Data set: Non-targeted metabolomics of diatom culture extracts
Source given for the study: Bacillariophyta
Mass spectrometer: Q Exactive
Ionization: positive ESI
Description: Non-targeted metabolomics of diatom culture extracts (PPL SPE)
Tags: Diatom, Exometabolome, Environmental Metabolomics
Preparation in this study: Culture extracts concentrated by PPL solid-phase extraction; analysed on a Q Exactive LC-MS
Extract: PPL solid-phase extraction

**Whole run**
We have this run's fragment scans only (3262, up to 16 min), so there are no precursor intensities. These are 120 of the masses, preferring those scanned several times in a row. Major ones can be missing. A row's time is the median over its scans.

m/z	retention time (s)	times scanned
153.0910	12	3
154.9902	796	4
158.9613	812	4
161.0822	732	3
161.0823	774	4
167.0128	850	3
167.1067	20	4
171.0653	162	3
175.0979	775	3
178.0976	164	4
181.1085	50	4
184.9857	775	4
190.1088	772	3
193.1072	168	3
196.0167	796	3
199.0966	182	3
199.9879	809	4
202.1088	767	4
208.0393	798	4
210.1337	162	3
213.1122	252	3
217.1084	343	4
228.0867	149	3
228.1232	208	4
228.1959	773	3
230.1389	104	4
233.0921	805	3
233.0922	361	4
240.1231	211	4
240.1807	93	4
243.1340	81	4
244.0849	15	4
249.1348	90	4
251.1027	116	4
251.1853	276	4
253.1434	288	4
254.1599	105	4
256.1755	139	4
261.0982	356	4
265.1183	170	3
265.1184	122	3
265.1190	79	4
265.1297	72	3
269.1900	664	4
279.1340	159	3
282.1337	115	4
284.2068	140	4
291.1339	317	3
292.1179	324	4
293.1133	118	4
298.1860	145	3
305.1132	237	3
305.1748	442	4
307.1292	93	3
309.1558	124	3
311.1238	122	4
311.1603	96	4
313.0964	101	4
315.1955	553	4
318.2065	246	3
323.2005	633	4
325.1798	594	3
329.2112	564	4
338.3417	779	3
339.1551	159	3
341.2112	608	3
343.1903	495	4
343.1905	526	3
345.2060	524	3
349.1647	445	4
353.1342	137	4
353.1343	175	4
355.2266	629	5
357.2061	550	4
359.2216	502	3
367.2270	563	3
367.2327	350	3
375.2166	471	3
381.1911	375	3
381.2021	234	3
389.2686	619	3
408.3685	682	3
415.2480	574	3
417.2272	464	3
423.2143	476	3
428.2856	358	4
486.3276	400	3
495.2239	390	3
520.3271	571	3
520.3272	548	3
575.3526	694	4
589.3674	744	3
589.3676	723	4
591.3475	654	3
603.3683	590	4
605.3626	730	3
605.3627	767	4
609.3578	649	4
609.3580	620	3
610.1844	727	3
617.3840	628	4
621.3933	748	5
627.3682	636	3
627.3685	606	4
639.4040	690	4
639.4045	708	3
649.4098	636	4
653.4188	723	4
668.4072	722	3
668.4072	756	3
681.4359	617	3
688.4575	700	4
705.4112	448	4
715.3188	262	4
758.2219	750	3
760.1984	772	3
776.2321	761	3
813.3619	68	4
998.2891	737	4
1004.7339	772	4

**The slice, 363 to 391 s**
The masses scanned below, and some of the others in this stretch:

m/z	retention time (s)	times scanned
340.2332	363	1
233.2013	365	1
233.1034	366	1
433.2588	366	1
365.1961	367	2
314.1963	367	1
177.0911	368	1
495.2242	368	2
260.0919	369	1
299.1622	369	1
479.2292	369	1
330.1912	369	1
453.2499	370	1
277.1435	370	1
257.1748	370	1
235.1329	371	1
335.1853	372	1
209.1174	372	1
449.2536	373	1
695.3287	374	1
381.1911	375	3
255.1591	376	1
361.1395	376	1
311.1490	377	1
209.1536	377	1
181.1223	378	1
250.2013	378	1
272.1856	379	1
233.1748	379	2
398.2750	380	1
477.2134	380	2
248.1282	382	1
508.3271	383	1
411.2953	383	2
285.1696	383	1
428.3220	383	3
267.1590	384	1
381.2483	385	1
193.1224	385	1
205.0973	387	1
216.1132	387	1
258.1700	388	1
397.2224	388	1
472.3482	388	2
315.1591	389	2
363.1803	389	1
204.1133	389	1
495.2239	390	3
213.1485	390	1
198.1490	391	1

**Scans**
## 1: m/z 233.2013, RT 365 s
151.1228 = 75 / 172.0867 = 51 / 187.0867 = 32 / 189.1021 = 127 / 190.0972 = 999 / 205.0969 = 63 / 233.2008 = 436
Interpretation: Low-mass fragments fit 151.1228 C9H15N2+.

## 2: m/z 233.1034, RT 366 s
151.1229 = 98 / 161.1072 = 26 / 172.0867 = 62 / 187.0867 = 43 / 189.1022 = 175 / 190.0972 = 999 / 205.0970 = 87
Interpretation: The ion is C11H13N4O2+. (p = 0.98).
Peak formulas, by exact mass: 172.0867 C10H10N3+ (loss of CH3NO2) | 190.0972 C10H12N3O+ (loss of HNCO)

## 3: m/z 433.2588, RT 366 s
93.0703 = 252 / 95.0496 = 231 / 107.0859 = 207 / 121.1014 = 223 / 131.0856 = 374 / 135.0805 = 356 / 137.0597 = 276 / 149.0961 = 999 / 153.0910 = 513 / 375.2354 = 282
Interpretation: The ion is C25H37O6+. (p = 1.00).
Peak formulas, by exact mass: 93.0703 C7H9+ | 95.0496 C6H7O+ | 107.0859 C8H11+ | 131.0856 C10H11+ | 137.0597 C8H9O2+ | 153.0910 C9H13O2+

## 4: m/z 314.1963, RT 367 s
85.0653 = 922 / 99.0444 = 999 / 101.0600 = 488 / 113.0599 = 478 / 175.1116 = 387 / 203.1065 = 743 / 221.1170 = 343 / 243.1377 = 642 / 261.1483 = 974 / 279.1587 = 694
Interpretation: Ion C16H28NO5+, likely [M+NH4]+ of C16H24O5; structure open. (p = 0.99).
Peak formulas, by exact mass: 85.0653 C5H9O+ | 99.0444 C5H7O2+ | 101.0600 C5H9O2+ | 113.0599 C6H9O2+ | 203.1065 C13H15O2+ | 221.1170 C13H17O3+ | 243.1377 C16H19O2+ | 261.1483 C16H21O3+ (loss of 2 H2O + NH3) | 279.1587 C16H23O4+ (loss of H2O + NH3)

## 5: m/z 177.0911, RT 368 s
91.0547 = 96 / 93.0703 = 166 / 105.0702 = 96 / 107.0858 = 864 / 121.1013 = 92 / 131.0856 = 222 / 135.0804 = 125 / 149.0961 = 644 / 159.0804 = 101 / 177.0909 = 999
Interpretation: The ion is C11H13O2+. (p = 1.00).
Peak formulas, by exact mass: 91.0547 C7H7+ (loss of C4H6O2) | 93.0703 C7H9+ (loss of C4H4O2) | 105.0702 C8H9+ (loss of C3H4O2) | 107.0858 C8H11+ (loss of C3H2O2) | 131.0856 C10H11+ (loss of CH2O2) | 159.0804 C11H11O+ (loss of H2O) | 177.0909 C11H13O2+ precursor

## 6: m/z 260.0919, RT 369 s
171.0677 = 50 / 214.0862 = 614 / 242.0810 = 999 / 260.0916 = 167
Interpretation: Ion C14H14NO4+, likely [M+H]+ of C14H13NO4; structure open. (p = 0.96).
Peak formulas, by exact mass: 214.0862 C13H12NO2+ (loss of CH2O2) | 242.0810 C14H12NO3+ (loss of H2O) | 260.0916 C14H14NO4+ precursor

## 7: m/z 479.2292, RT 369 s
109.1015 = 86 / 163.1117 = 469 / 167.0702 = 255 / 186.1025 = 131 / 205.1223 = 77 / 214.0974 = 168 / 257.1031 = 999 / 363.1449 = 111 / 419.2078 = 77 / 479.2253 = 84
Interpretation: Ion C26H31N4O5+, likely [M+H]+ of C26H30N4O5; structure open. (p = 0.82).
Peak formulas, by exact mass: 109.1015 C8H13+ | 163.1117 C11H15O+ | 167.0702 C9H11O3+ | 186.1025 C11H12N3+ | 205.1223 C13H17O2+ | 214.0974 C12H12N3O+ | 257.1031 C13H13N4O2+ | 363.1449 C20H19N4O3+ (loss of C6H12O2) | 419.2078 C24H27N4O3+ (loss of C2H4O2) | 479.2253 C26H31N4O5+ precursor

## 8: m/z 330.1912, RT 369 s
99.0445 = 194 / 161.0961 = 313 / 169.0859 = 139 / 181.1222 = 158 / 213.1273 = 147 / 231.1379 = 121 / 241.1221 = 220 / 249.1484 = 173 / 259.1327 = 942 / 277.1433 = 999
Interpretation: Ion C16H28NO6+, likely [M+NH4]+ of C16H24O6; structure open. (p = 0.99).
Peak formulas, by exact mass: 99.0445 C5H7O2+ | 161.0961 C11H13O+ | 169.0859 C9H13O3+ (loss of C7H15NO3) | 181.1222 C11H17O2+ (loss of C5H11NO4) | 213.1273 C15H17O+ | 231.1379 C15H19O2+ | 241.1221 C16H17O2+ | 249.1484 C15H21O3+ | 259.1327 C16H19O3+ | 277.1433 C16H21O4+ (loss of 2 H2O + NH3)

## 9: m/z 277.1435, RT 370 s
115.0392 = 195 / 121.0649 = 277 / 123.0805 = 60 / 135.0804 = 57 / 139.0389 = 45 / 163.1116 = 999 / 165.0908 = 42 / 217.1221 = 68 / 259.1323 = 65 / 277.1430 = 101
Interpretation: The ion is C16H21O4+. (p = 0.99).
Peak formulas, by exact mass: 115.0392 C5H7O3+ (loss of C11H14O) | 121.0649 C8H9O+ (loss of C8H12O3) | 139.0389 C7H7O3+ (loss of C9H14O) | 163.1116 C11H15O+ (loss of C5H6O3) | 165.0908 C10H13O2+ (loss of C6H8O2) | 217.1221 C14H17O2+ (loss of C2H4O2) | 259.1323 C16H19O3+ (loss of H2O) | 277.1430 C16H21O4+ precursor

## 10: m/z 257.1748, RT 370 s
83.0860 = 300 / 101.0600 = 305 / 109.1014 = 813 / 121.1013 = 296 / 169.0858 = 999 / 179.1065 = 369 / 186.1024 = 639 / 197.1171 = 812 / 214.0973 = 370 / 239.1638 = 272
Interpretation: Ion C14H25O4+, likely [M+H]+ of C14H24O4; structure open. (p = 0.90).
Peak formulas, by exact mass: 83.0860 C6H11+ (loss of C8H14O4) | 101.0600 C5H9O2+ (loss of C9H16O2) | 109.1014 C8H13+ (loss of C6H12O4) | 169.0858 C9H13O3+ (loss of C5H12O) | 179.1065 C11H15O2+ | 197.1171 C11H17O3+ (loss of C3H8O) | 239.1638 C14H23O3+ (loss of H2O)

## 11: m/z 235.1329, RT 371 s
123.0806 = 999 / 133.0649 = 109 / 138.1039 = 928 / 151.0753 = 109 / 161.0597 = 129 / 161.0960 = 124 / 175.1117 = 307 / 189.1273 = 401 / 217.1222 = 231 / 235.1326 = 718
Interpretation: Ion C14H19O3+, likely [M+H]+ of C14H18O3; structure open. (p = 0.78).
Peak formulas, by exact mass: 133.0649 C9H9O+ (loss of C5H10O2) | 151.0753 C9H11O2+ (loss of C5H8O) | 161.0597 C10H9O2+ (loss of C4H10O) | 161.0960 C11H13O+ (loss of C3H6O2) | 175.1117 C12H15O+ (loss of C2H4O2) | 189.1273 C13H17O+ (loss of CH2O2) | 217.1222 C14H17O2+ (loss of H2O) | 235.1326 C14H19O3+ precursor

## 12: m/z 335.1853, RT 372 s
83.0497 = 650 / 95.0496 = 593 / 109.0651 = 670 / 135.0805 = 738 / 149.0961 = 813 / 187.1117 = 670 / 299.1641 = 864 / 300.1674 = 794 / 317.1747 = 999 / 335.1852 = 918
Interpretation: The ion is C19H27O5+. (p = 0.99).
Peak formulas, by exact mass: 83.0497 C5H7O+ | 95.0496 C6H7O+ | 109.0651 C7H9O+ | 187.1117 C13H15O+ (loss of C6H12O4) | 299.1641 C19H23O3+ (loss of 2 H2O) | 317.1747 C19H25O4+ (loss of H2O) | 335.1852 C19H27O5+ precursor

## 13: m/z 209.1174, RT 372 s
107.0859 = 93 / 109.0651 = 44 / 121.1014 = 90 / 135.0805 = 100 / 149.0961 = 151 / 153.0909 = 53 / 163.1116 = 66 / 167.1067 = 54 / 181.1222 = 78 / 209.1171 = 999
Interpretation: The ion is C12H17O3+. (p = 1.00).
Peak formulas, by exact mass: 107.0859 C8H11+ (loss of C4H6O3) | 109.0651 C7H9O+ (loss of C5H8O2) | 153.0909 C9H13O2+ (loss of C3H4O) | 163.1116 C11H15O+ (loss of CH2O2) | 167.1067 C10H15O2+ (loss of C2H2O) | 181.1222 C11H17O2+ (loss of CO) | 209.1171 C12H17O3+ precursor

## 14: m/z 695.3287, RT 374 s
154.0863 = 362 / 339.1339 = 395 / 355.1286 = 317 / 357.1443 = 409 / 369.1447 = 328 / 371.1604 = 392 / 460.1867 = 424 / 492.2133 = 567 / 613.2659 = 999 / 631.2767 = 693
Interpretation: Low-mass fragments fit 154.0863 C8H12NO2+. Formula candidates: C36H47N4O10+ 0.11.

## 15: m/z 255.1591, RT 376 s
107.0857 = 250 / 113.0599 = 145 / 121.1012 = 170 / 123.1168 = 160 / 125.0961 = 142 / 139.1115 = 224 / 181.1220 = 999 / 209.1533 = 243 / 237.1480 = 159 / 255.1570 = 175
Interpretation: The ion is C14H23O4+. (p = 1.00).
Peak formulas, by exact mass: 107.0857 C8H11+ (loss of C6H12O4) | 113.0599 C6H9O2+ (loss of C8H14O2) | 123.1168 C9H15+ (loss of C5H8O4) | 125.0961 C8H13O+ (loss of C6H10O3) | 139.1115 C9H15O+ (loss of C5H8O3) | 181.1220 C11H17O2+ (loss of C3H6O2) | 209.1533 C13H21O2+ (loss of CH2O2) | 237.1480 C14H21O3+ (loss of H2O) | 255.1570 C14H23O4+ precursor

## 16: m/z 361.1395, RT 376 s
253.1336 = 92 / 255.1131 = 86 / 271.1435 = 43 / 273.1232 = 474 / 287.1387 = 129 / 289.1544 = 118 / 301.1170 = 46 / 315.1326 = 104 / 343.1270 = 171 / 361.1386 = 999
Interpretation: The ion is C18H21N2O6+. (p = 0.99).
Peak formulas, by exact mass: 253.1336 C16H17N2O+ (loss of C2H4O5) | 255.1131 C15H15N2O2+ (loss of C3H6O4) | 271.1435 C16H19N2O2+ (loss of C2H2O4) | 273.1232 C15H17N2O3+ (loss of C3H4O3) | 287.1387 C16H19N2O3+ (loss of C2H2O3) | 289.1544 C16H21N2O3+ (loss of C2O3) | 361.1386 C18H21N2O6+ precursor

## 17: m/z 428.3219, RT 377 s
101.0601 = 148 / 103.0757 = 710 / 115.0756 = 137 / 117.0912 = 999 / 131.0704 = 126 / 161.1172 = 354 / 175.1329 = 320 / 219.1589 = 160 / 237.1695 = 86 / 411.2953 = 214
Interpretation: Ion C20H46NO8+, likely [M+NH4]+ of C20H42O8; structure open. (p = 0.96). Class: Glycerolipids.
Peak formulas, by exact mass: 101.0601 C5H9O2+ | 103.0757 C5H11O2+ | 115.0756 C6H11O2+ | 117.0912 C6H13O2+ | 131.0704 C6H11O3+ | 161.1172 C8H17O3+ | 175.1329 C9H19O3+ | 219.1589 C11H23O4+ | 237.1695 C11H25O5+ (loss of C9H21NO3) | 411.2953 C20H43O8+ (loss of NH3)

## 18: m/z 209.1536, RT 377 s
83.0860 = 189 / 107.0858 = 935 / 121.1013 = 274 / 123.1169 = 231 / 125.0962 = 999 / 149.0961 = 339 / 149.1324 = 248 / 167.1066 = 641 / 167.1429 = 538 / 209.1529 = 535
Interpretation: The ion is C13H21O2+. (p = 1.00).
Peak formulas, by exact mass: 83.0860 C6H11+ (loss of C7H10O2) | 107.0858 C8H11+ (loss of C5H10O2) | 123.1169 C9H15+ (loss of C4H6O2) | 125.0962 C8H13O+ (loss of C5H8O) | 149.1324 C11H17+ (loss of C2H4O2) | 167.1066 C10H15O2+ (loss of C3H6) | 167.1429 C11H19O+ (loss of C2H2O) | 209.1529 C13H21O2+ precursor

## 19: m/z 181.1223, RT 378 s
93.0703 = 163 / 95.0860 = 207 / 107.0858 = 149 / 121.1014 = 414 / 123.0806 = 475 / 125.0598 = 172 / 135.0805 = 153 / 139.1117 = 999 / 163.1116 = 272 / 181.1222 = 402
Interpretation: The ion is C11H17O2+. (p = 1.00).
Peak formulas, by exact mass: 93.0703 C7H9+ (loss of C4H8O2) | 95.0860 C7H11+ (loss of C4H6O2) | 107.0858 C8H11+ (loss of C3H6O2) | 125.0598 C7H9O2+ (loss of C4H8) | 139.1117 C9H15O+ (loss of C2H2O) | 163.1116 C11H15O+ (loss of H2O) | 181.1222 C11H17O2+ precursor

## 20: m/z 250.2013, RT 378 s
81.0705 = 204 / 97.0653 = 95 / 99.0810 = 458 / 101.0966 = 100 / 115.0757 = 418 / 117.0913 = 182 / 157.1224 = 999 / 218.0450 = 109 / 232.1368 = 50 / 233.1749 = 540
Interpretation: Ion C12H28NO4+, likely [M+NH4]+ of C12H24O4; structure open. (p = 0.96).
Peak formulas, by exact mass: 81.0705 C6H9+ | 97.0653 C6H9O+ | 99.0810 C6H11O+ | 101.0966 C6H13O+ (loss of C6H15NO3) | 115.0757 C6H11O2+ | 117.0913 C6H13O2+ (loss of C6H15NO2) | 157.1224 C9H17O2+ | 233.1749 C12H25O4+ (loss of NH3)

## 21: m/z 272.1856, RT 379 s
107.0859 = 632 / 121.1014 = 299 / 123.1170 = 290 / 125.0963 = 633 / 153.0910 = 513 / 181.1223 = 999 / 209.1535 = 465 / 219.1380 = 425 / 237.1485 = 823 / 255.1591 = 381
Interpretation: The ion is C14H26NO4+. (p = 0.97).
Peak formulas, by exact mass: 107.0859 C8H11+ (loss of C6H15NO4) | 123.1170 C9H15+ (loss of C5H11NO4) | 125.0963 C8H13O+ (loss of C6H13NO3) | 153.0910 C9H13O2+ (loss of C5H13NO2) | 181.1223 C11H17O2+ (loss of C3H9NO2) | 209.1535 C13H21O2+ (loss of CH5NO2) | 219.1380 C14H19O2+ (loss of 2 H2O + NH3) | 237.1485 C14H21O3+ (loss of H2O + NH3) | 255.1591 C14H23O4+ (loss of NH3)

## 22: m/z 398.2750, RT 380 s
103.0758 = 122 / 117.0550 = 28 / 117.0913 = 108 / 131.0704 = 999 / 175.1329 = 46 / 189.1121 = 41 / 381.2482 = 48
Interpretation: Ion C18H40NO8+, likely [M+NH4]+ of C18H36O8; structure open. (p = 0.97). Class: Organooxygen compounds.
Peak formulas, by exact mass: 103.0758 C5H11O2+ | 117.0913 C6H13O2+ | 131.0704 C6H11O3+ | 175.1329 C9H19O3+ | 189.1121 C9H17O4+ | 381.2482 C18H37O8+ (loss of NH3)
Possible structures for C18H36O8 [M+NH4]+ (probability): 0.14 CC(O)COC(C)COC(C)COC(C)COC(C)COC(C)C(=O)O (in silico) | 0.05 CC(O)COC(C)COC(C)COC(C)C(=O)OC(C)COC(C)CO | 0.81 none of these

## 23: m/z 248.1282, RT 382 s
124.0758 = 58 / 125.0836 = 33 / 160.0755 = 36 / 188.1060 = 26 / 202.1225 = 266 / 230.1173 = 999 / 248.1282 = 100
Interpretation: Ion C14H18NO3+, likely [M+H]+ of C14H17NO3; structure open. (p = 0.85).
Peak formulas, by exact mass: 124.0758 C7H10NO+ (loss of C7H8O2) | 202.1225 C13H16NO+ (loss of CH2O2) | 230.1173 C14H16NO2+ (loss of H2O) | 248.1282 C14H18NO3+ precursor

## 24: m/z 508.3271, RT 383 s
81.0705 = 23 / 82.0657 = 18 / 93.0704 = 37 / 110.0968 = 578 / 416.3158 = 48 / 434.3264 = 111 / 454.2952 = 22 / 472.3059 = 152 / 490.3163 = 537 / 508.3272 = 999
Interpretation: The ion is C28H46NO7+. (p = 1.00).
Peak formulas, by exact mass: 93.0704 C7H9+ | 110.0968 C7H12N+ | 416.3158 C26H42NO3+ (loss of C2H4O4) | 434.3264 C26H44NO4+ (loss of C2H2O3) | 472.3059 C28H42NO5+ (loss of 2 H2O) | 490.3163 C28H44NO6+ (loss of H2O) | 508.3272 C28H46NO7+ precursor

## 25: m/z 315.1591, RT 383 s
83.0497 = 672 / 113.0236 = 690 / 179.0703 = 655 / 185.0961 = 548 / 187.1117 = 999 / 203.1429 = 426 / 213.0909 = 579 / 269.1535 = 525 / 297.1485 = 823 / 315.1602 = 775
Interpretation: The ion is C19H23O4+. (p = 1.00).
Peak formulas, by exact mass: 83.0497 C5H7O+ | 113.0236 C5H5O3+ | 179.0703 C10H11O3+ (loss of C9H12O) | 185.0961 C13H13O+ (loss of C6H10O3) | 187.1117 C13H15O+ (loss of C6H8O3) | 203.1429 C14H19O+ (loss of C5H4O3) | 213.0909 C14H13O2+ (loss of C5H10O2) | 269.1535 C18H21O2+ (loss of CH2O2) | 297.1485 C19H21O3+ (loss of H2O) | 315.1602 C19H23O4+ precursor

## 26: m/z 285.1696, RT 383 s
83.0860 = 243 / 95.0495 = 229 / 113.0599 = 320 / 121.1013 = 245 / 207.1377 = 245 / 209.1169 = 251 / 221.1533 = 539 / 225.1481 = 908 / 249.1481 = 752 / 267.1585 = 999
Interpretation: Ion C15H25O5+, likely [M+H]+ of C15H24O5; structure open. (p = 0.95).
Peak formulas, by exact mass: 83.0860 C6H11+ | 95.0495 C6H7O+ (loss of C9H18O4) | 113.0599 C6H9O2+ (loss of C9H16O3) | 207.1377 C13H19O2+ (loss of C2H6O3) | 209.1169 C12H17O3+ (loss of C3H8O2) | 221.1533 C14H21O2+ (loss of CH2O2 + H2O) | 225.1481 C13H21O3+ (loss of C2H4O2) | 249.1481 C15H21O3+ (loss of 2 H2O) | 267.1585 C15H23O4+ (loss of H2O)

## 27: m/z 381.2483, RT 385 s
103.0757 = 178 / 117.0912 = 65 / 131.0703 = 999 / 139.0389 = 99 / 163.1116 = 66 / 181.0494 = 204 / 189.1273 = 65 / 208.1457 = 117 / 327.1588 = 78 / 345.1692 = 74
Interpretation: Comes out with scan 22, and the two masses fit one molecule, C18H36O8, as [M+NH4]+ there and [M+H]+ here. That would make the ion C18H37O8+.
Peak formulas, by exact mass: 103.0757 C5H11O2+ | 117.0912 C6H13O2+ | 131.0703 C6H11O3+ | 139.0389 C7H7O3+ | 163.1116 C11H15O+ | 181.0494 C9H9O4+ | 189.1273 C13H17O+ | 208.1457 C13H20O2+•

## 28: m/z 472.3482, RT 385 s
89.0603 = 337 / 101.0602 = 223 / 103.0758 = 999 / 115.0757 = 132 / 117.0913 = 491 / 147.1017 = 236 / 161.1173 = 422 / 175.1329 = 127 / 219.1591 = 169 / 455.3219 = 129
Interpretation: Ion C22H50NO9+, likely [M+NH4]+ of C22H46O9; structure open. (p = 0.94). Class: Organooxygen compounds.
Peak formulas, by exact mass: 89.0603 C4H9O2+ | 101.0602 C5H9O2+ | 103.0758 C5H11O2+ | 115.0757 C6H11O2+ | 117.0913 C6H13O2+ | 147.1017 C7H15O3+ | 161.1173 C8H17O3+ | 175.1329 C9H19O3+ | 219.1591 C11H23O4+ | 455.3219 C22H47O9+ (loss of NH3)

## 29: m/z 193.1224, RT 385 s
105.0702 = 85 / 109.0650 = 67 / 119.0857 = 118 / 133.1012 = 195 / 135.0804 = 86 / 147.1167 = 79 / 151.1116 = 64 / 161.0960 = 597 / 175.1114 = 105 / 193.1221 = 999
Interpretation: The ion is C12H17O2+. (p = 1.00).
Peak formulas, by exact mass: 105.0702 C8H9+ (loss of C4H8O2) | 109.0650 C7H9O+ (loss of C5H8O) | 119.0857 C9H11+ (loss of C3H6O2) | 147.1167 C11H15+ (loss of CH2O2) | 151.1116 C10H15O+ (loss of C2H2O) | 161.0960 C11H13O+ (loss of CH4O) | 175.1114 C12H15O+ (loss of H2O) | 193.1221 C12H17O2+ precursor

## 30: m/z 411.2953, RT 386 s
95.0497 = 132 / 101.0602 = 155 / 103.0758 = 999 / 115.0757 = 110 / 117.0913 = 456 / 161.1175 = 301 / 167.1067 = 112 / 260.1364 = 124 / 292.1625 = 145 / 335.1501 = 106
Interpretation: Comes out with scan 17, and the two masses fit one molecule, C20H42O8, as [M+NH4]+ there and [M+H]+ here. So this ion is probably C20H43O8+.
Peak formulas, by exact mass: 95.0497 C6H7O+ | 101.0602 C5H9O2+ | 103.0758 C5H11O2+ | 115.0757 C6H11O2+ | 117.0913 C6H13O2+ | 161.1175 C8H17O3+ | 167.1067 C10H15O2+

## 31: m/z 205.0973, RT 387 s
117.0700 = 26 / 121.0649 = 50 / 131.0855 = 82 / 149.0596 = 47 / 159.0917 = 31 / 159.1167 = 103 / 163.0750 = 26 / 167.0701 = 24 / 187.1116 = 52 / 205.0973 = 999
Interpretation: The ion is C11H13N2O2+. (p = 1.00).
Peak formulas, by exact mass: 117.0700 C9H9+ (loss of C2H4N2O2) | 121.0649 C8H9O+ (loss of C3H4N2O) | 131.0855 C10H11+ (loss of CH2N2O2) | 149.0596 C9H9O2+ (loss of C2H4N2) | 159.0917 C10H11N2+ (loss of CH2O2) | 163.0750 C10H11O2+ (loss of CH2N2) | 205.0973 C11H13N2O2+ precursor

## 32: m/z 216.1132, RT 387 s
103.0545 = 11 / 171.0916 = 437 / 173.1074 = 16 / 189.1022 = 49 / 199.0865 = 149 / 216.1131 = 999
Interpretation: Ion C12H14N3O+, likely [M+H]+ of C12H13N3O; structure open. (p = 0.98).
Peak formulas, by exact mass: 171.0916 C11H11N2+ (loss of CH3NO) | 189.1022 C11H13N2O+ (loss of HCN) | 199.0865 C12H11N2O+ (loss of NH3) | 216.1131 C12H14N3O+ precursor

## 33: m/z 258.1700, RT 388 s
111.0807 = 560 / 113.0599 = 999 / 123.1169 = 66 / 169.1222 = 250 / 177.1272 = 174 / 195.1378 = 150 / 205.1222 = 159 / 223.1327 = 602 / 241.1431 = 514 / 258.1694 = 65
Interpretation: The ion is C13H24NO4+. (p = 1.00).
Peak formulas, by exact mass: 111.0807 C7H11O+ (loss of C6H13NO3) | 113.0599 C6H9O2+ (loss of C7H15NO2) | 123.1169 C9H15+ (loss of C4H9NO4) | 169.1222 C10H17O2+ (loss of C3H7NO2) | 177.1272 C12H17O+ | 195.1378 C12H19O2+ (loss of CH5NO2) | 205.1222 C13H17O2+ (loss of 2 H2O + NH3) | 223.1327 C13H19O3+ (loss of H2O + NH3) | 241.1431 C13H21O4+ (loss of NH3) | 258.1694 C13H24NO4+ precursor

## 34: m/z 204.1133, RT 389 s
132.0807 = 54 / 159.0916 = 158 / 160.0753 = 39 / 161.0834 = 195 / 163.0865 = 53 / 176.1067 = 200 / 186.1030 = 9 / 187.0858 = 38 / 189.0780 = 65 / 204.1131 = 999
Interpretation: The ion is C11H14N3O+. (p = 0.97).
Peak formulas, by exact mass: 132.0807 C9H10N+ (loss of C2H4N2O) | 159.0916 C10H11N2+ (loss of CH3NO) | 160.0753 C10H10NO+ (loss of CH4N2) | 161.0834 C10H11NO+• | 186.1030 C11H12N3+ (loss of H2O) | 204.1131 C11H14N3O+ precursor

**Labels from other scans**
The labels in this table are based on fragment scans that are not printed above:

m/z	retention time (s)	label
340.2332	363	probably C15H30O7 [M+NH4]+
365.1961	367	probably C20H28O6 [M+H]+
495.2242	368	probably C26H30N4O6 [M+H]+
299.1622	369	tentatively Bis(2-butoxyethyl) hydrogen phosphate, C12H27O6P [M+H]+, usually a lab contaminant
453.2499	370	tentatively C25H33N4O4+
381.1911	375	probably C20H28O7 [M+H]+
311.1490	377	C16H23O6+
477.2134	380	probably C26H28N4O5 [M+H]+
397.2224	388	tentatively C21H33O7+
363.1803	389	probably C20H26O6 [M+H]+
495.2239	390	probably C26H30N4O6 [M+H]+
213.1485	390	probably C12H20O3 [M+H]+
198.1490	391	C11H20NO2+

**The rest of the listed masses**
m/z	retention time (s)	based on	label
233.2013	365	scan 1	unknown
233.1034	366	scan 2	C11H13N4O2+
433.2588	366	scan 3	C25H37O6+
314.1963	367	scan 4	probably C16H24O5 [M+NH4]+
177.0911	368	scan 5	C11H13O2+
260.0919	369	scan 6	probably C14H13NO4 [M+H]+
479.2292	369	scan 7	probably C26H30N4O5 [M+H]+
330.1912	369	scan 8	probably C16H24O6 [M+NH4]+
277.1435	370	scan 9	C16H21O4+
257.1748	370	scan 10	probably C14H24O4 [M+H]+
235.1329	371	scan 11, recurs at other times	probably C14H18O3 [M+H]+ (perhaps background, or a peak's tail)
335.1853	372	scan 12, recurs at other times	C19H27O5+ (perhaps background, or a peak's tail)
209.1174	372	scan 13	C12H17O3+
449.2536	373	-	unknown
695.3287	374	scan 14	unknown
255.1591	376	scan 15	C14H23O4+
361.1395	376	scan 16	C18H21N2O6+
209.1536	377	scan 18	C13H21O2+
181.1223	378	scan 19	C11H17O2+
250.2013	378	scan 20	probably C12H24O4 [M+NH4]+
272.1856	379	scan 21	C14H26NO4+
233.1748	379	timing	probably [M+H]+ of the molecule that gives 250.2013 (C12H24O4)
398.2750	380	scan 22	probably C18H36O8 [M+NH4]+
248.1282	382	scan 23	probably C14H17NO3 [M+H]+
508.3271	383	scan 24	C28H46NO7+
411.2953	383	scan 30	probably C20H42O8 [M+H]+
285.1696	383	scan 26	probably C15H24O5 [M+H]+
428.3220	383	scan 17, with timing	probably [M+NH4]+ of the molecule that gives 411.2953 (C20H42O8)
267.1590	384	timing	probably [M+H-H2O]+ of the molecule that gives 285.1696 (C15H24O5)
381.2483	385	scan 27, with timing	probably [M+H]+ of the molecule that gives 398.2750 (C18H36O8)
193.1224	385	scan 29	C12H17O2+
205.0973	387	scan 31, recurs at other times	C11H13N2O2+ (perhaps background, or a peak's tail)
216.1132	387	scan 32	probably C12H13N3O [M+H]+
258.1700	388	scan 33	C13H24NO4+
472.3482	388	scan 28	probably C22H46O9 [M+NH4]+
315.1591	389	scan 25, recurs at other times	C19H23O4+ (perhaps background, or a peak's tail)
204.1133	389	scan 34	C11H14N3O+

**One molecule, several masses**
- At 378 s, 2 masses probably come from one molecule, C12H24O4: 250.2013 [M+NH4]+ and 233.1748 [M+H]+.
- At 380 s, 2 masses probably come from one molecule, C18H36O8: 398.2750 [M+NH4]+ and 381.2483 [M+H]+.
- At 383 s, 2 masses probably come from one molecule, C20H42O8: 411.2953 [M+H]+ and 428.3220 [M+NH4]+.
- At 383 s, 2 masses probably come from one molecule, C15H24O5: 285.1696 [M+H]+ and 267.1590 [M+H-H2O]+.